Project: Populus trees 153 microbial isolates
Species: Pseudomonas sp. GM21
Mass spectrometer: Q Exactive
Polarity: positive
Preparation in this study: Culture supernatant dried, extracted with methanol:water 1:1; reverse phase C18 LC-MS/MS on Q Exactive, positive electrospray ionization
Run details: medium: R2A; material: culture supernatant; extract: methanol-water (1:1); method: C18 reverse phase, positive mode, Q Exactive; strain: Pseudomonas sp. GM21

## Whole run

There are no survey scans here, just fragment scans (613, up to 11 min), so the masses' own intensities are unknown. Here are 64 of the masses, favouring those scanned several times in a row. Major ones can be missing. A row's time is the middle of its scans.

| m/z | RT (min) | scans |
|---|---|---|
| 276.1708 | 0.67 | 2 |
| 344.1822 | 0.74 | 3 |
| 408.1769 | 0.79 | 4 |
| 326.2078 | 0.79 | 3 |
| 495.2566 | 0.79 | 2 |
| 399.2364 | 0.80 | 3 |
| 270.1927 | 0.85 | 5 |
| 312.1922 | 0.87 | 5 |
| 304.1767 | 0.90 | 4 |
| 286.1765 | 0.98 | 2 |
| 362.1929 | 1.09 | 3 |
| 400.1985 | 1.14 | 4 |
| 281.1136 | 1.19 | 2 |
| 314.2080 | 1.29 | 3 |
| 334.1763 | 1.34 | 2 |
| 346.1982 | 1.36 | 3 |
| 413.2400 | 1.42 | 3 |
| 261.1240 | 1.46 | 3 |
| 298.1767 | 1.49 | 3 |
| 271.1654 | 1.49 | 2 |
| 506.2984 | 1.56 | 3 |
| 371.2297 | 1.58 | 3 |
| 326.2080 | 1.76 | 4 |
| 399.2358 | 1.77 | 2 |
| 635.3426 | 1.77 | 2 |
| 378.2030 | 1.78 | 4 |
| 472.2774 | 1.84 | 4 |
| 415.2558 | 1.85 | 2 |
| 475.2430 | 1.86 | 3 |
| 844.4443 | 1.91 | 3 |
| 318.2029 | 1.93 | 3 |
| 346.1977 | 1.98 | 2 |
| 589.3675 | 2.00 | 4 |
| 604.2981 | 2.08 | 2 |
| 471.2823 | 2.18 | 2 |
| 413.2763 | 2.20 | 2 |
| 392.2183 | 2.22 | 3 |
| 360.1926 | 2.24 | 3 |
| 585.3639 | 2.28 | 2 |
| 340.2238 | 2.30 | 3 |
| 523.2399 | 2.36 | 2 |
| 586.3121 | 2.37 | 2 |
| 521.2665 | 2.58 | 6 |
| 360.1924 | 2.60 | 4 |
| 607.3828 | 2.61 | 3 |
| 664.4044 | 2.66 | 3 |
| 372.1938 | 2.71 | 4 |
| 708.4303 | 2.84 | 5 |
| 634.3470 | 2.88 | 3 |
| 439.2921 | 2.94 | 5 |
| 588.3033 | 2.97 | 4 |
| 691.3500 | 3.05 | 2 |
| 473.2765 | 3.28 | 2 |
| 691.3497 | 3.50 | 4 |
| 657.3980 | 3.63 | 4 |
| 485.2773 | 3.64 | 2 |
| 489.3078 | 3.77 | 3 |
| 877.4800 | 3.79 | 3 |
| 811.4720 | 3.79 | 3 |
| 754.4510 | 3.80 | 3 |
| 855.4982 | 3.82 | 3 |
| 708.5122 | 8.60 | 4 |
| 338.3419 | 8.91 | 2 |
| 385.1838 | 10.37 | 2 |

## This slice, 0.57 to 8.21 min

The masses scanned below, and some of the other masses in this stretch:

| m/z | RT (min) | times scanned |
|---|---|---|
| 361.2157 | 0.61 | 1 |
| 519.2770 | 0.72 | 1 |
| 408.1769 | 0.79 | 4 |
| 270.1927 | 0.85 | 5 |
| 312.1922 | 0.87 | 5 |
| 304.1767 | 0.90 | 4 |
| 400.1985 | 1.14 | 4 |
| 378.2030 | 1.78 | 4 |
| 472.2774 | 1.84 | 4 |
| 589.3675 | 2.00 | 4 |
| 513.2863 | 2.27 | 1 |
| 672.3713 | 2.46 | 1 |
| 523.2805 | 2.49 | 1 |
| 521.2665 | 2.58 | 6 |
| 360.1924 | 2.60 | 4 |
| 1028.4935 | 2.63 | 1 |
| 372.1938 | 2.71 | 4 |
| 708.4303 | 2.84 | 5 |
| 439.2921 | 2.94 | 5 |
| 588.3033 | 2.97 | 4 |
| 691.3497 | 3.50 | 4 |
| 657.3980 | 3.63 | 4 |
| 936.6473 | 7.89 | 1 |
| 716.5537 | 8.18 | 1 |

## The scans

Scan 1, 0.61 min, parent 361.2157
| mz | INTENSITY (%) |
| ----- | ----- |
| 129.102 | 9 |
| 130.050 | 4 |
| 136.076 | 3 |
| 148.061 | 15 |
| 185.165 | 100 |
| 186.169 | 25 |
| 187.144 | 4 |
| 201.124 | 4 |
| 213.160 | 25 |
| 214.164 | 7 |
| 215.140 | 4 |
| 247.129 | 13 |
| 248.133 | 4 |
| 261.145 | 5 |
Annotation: Tentative formulas, best first: C17H33N2O4S+, score 0.19. Small ions: 148.061 C5H10NO4+.

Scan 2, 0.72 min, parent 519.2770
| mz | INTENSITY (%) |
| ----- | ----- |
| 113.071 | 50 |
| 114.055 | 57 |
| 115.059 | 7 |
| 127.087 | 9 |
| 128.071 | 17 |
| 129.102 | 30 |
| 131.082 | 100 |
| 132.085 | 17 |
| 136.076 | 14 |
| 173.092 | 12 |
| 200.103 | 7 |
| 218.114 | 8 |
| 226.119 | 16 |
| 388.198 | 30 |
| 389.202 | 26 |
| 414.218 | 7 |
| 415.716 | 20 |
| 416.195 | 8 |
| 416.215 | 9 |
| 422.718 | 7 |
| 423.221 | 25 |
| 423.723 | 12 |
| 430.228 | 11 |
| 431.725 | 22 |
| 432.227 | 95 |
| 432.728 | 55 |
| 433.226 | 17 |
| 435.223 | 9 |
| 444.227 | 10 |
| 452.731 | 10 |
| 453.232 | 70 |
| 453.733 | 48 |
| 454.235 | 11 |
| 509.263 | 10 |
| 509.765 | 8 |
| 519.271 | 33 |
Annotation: C21H39N6O9+; most likely C21H38N6O9 as [M+H]+. No structure assigned. A better scan would help confirm this. Estimated probability 0.91.
Peak assignments: m/z 113.071 C5H9N2O+; m/z 114.055 C5H8NO2+; m/z 127.087 C6H11N2O+; m/z 128.071 C6H10NO2+; m/z 131.082 C5H11N2O2+; m/z 136.076 C8H10NO+; m/z 173.092 C7H13N2O3+; m/z 200.103 C8H14N3O3+; m/z 218.114 C8H16N3O4+; m/z 226.119 C10H16N3O3+; m/z 414.218 C14H32N5O9+ (C7H7N lost); m/z 430.228 C18H32N5O7+ (C3H7NO2 lost); m/z 453.232 C16H33N6O9+ (C5H6 lost)

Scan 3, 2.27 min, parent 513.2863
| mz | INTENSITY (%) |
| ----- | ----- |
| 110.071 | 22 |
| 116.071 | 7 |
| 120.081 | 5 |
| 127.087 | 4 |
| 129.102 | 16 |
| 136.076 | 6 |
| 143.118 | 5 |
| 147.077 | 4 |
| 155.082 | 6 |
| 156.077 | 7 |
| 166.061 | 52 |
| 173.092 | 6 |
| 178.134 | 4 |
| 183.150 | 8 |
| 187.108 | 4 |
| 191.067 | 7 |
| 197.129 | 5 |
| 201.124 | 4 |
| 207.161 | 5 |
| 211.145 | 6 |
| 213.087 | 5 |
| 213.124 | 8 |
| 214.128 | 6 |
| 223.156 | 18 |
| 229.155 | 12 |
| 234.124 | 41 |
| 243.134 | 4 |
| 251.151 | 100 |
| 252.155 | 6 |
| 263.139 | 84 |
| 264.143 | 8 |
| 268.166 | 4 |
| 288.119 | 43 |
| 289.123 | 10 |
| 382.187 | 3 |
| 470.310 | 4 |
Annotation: Small ions: 173.092 C7H13N2O3+, 156.077 C6H10N3O2+, 155.082 C7H11N2O2+, 136.076 C8H10NO+, 116.071 C5H10NO2+, 110.071 C5H8N3+. Commonly read as 110.071 (histidine immonium), though other structures fit.

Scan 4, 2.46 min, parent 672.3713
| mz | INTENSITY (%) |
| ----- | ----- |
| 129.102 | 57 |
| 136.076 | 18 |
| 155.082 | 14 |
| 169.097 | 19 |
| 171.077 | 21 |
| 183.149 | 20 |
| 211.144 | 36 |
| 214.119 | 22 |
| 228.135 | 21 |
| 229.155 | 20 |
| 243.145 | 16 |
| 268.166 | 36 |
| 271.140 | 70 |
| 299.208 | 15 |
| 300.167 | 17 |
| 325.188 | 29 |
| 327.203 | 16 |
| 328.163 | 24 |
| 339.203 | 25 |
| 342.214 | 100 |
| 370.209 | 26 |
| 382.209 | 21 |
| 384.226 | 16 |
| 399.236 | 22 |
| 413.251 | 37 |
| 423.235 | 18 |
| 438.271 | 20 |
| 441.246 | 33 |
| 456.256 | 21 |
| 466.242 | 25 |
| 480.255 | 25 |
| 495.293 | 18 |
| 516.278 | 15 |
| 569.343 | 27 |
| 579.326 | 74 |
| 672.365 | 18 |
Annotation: Best ion formula, uncertain: C28H50N9O10+. Estimated probability 0.75.
Peak assignments: m/z 136.076 C8H10NO+; m/z 155.082 C7H11N2O2+; m/z 169.097 C8H13N2O2+; m/z 171.077 C7H11N2O3+; m/z 183.149 C10H19N2O+; m/z 211.144 C11H19N2O2+; m/z 214.119 C9H16N3O3+; m/z 228.135 C10H18N3O3+; m/z 229.155 C11H21N2O3+; m/z 243.145 C10H19N4O3+; m/z 268.166 C13H22N3O3+; m/z 271.140 C11H19N4O4+; m/z 299.208 C14H27N4O3+; m/z 370.209 C16H28N5O5+; m/z 399.236 C17H31N6O5+; m/z 466.242 C20H32N7O6+; m/z 516.278 C21H38N7O8+ (C7H12N2O2 lost); m/z 579.326 C26H43N8O7+ (C2H7NO3 lost); m/z 672.365 C28H50N9O10+ (precursor)

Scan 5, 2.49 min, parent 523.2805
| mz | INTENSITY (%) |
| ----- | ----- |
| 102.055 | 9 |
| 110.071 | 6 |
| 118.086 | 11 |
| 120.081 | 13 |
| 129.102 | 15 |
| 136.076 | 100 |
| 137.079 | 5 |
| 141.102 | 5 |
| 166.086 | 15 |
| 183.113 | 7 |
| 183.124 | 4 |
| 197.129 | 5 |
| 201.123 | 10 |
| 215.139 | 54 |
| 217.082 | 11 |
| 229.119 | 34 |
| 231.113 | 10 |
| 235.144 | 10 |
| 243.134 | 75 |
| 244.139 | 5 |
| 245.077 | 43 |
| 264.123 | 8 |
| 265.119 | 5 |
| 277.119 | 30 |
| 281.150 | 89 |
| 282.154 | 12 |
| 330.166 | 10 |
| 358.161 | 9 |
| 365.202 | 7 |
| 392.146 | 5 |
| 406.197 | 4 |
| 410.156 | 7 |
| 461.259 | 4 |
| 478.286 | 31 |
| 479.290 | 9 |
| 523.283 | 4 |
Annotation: Tentative formulas, best first: C30H39N2O6+, score 0.47. Small ions: 136.076 C8H10NO+, 118.086 C5H12NO2+, 110.071 C5H8N3+, 102.055 C4H8NO2+. Commonly read as 136.076 (tyrosine immonium), though other structures fit.

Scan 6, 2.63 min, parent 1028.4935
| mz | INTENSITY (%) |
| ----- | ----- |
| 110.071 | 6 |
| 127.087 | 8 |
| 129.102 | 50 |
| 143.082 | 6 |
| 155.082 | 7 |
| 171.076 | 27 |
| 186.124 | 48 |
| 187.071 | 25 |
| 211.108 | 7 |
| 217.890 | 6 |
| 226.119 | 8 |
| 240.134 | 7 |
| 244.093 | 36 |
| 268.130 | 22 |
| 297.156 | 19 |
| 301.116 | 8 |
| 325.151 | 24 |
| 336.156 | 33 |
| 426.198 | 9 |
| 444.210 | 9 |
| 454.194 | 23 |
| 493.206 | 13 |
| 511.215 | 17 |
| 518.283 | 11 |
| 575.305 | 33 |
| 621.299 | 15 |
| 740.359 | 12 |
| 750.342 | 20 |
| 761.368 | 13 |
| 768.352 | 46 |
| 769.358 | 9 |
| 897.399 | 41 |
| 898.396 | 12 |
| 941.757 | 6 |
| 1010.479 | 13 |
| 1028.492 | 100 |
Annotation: Small ions: 171.076 C7H11N2O3+, 155.082 C7H11N2O2+, 143.082 C6H11N2O2+, 127.087 C6H11N2O+, 110.071 C5H8N3+.

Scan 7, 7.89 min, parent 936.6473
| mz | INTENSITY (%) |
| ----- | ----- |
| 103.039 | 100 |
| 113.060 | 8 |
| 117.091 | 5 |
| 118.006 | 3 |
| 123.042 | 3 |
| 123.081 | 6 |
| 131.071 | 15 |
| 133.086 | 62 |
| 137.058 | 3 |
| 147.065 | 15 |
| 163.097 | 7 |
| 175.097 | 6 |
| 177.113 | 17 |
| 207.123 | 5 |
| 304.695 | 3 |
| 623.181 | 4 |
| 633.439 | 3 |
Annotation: Small ions: 163.097 C7H15O4+, 133.086 C6H13O3+, 131.071 C6H11O3+, 123.081 C8H11O+, 117.091 C6H13O2+, 113.060 C6H9O2+, 103.039 C4H7O3+. Commonly read as 133.086 (polyethylene glycol unit), though other structures fit.

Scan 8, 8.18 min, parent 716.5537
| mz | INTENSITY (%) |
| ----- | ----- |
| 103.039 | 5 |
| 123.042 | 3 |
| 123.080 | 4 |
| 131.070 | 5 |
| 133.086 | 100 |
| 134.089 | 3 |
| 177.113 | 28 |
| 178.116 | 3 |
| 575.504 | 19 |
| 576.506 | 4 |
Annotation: C36H78NO12+; most likely C36H74O12 as [M+NH4]+. No structure assigned. Estimated probability 0.87. Likely class: Organooxygen compounds. A better scan would help confirm this.
Structure candidates for C36H74O12 [M+NH4]+, most likely first: CCCCCCCCCCCCCCOCCOCCOCCOCCOCCOCCOCCOCCOCCOCCOCCO, p=42%; not listed, p=58%
Peak assignments: m/z 103.039 C4H7O3+; m/z 131.070 C6H11O3+; m/z 133.086 C6H13O3+; m/z 177.113 C8H17O4+

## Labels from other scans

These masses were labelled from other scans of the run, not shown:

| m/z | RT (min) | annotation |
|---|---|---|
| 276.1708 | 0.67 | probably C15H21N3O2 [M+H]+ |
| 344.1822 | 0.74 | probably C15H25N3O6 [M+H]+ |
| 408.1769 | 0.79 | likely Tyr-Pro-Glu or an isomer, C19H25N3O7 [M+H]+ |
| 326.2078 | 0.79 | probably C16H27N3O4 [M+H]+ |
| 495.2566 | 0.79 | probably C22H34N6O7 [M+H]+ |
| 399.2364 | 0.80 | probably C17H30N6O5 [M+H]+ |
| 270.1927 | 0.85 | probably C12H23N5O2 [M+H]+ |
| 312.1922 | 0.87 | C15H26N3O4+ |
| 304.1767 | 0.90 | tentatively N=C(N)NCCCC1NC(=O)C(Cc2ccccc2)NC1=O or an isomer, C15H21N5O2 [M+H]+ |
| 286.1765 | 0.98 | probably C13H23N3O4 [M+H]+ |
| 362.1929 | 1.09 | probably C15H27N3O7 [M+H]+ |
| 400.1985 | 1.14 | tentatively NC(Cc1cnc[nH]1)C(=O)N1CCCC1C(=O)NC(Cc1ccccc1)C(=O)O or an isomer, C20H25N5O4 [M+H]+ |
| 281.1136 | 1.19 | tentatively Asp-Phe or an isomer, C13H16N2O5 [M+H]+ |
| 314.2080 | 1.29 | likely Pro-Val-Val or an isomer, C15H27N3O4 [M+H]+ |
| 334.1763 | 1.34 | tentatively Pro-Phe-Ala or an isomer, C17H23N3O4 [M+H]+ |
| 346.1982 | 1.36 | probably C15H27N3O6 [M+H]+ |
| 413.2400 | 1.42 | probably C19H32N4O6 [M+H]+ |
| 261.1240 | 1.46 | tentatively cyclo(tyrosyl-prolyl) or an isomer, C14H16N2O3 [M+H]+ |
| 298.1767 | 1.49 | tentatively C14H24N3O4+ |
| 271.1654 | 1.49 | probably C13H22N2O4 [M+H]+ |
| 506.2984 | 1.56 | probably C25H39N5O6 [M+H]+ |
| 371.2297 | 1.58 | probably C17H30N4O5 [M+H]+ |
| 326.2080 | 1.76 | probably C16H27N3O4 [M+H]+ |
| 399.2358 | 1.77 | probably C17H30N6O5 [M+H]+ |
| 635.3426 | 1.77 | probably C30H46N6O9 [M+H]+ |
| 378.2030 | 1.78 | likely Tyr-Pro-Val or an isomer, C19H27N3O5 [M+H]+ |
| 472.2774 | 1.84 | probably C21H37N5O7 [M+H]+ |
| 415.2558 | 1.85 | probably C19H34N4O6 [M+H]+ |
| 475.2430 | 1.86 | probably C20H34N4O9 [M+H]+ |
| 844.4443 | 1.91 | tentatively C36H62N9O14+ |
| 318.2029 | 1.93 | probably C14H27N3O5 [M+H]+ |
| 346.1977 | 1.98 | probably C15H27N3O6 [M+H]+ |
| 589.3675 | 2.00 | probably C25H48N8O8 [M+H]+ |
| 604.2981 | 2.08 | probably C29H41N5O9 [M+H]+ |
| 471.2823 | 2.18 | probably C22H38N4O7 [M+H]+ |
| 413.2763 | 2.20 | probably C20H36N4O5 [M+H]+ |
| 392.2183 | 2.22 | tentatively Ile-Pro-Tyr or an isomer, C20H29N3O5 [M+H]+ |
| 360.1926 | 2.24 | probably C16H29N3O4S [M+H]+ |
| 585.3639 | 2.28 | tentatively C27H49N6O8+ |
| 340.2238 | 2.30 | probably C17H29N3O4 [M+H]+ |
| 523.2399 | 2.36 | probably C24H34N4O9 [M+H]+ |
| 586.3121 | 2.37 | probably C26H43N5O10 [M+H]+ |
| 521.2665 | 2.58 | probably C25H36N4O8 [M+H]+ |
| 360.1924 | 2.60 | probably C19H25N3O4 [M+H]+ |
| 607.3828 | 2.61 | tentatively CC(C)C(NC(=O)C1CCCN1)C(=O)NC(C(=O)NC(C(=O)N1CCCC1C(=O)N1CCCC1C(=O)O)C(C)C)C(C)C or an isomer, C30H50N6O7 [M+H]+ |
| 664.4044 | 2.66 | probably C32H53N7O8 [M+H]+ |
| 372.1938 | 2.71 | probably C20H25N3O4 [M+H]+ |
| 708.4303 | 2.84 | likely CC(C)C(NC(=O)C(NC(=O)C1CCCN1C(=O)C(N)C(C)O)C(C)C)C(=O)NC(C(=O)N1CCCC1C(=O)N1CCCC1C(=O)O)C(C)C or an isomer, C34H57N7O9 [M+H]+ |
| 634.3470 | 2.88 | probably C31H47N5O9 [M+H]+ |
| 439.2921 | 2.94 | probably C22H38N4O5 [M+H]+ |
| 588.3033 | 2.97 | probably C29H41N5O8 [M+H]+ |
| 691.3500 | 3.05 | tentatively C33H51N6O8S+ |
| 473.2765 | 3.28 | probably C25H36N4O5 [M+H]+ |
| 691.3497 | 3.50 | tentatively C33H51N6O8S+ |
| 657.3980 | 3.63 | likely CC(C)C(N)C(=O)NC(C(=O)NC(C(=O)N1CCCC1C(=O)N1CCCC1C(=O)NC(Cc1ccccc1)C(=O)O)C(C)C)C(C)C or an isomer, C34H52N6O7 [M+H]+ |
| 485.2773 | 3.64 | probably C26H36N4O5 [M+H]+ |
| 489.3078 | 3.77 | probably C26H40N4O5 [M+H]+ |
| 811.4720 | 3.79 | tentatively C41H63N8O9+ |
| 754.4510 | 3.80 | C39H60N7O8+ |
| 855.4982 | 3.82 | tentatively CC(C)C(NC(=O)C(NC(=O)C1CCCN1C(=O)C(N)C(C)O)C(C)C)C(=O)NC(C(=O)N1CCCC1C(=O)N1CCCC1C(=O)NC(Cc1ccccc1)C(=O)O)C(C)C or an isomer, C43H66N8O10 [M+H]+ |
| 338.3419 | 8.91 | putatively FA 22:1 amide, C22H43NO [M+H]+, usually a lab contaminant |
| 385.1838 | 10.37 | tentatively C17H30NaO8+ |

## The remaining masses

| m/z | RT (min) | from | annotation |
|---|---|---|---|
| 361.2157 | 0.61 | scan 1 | unknown |
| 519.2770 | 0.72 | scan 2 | probably C21H38N6O9 [M+H]+ |
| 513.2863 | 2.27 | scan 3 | unknown |
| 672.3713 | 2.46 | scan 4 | tentatively C28H50N9O10+ |
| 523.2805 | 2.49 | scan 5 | unknown |
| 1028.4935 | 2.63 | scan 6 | unknown |
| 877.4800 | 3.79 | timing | probably [M+Na]+ of the molecule that gives 855.4982 (C43H66N8O10) |
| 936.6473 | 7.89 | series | likely an ethoxylated polymer, in a series 44.026 Da apart in neutral mass |
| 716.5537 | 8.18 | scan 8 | probably C36H74O12 [M+NH4]+ |
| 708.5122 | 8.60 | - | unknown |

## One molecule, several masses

- At 3.82 min, 2 masses probably come from one molecule, tentatively CC(C)C(NC(=O)C(NC(=O)C1CCCN1C(=O)C(N)C(C)O)C(C)C)C(=O)NC(C(=O)N1CCCC1C(=O)N1CCCC1C(=O)NC(Cc1ccccc1)C(=O)O)C(C)C or an isomer (C43H66N8O10): 855.4982 [M+H]+ and 877.4800 [M+Na]+.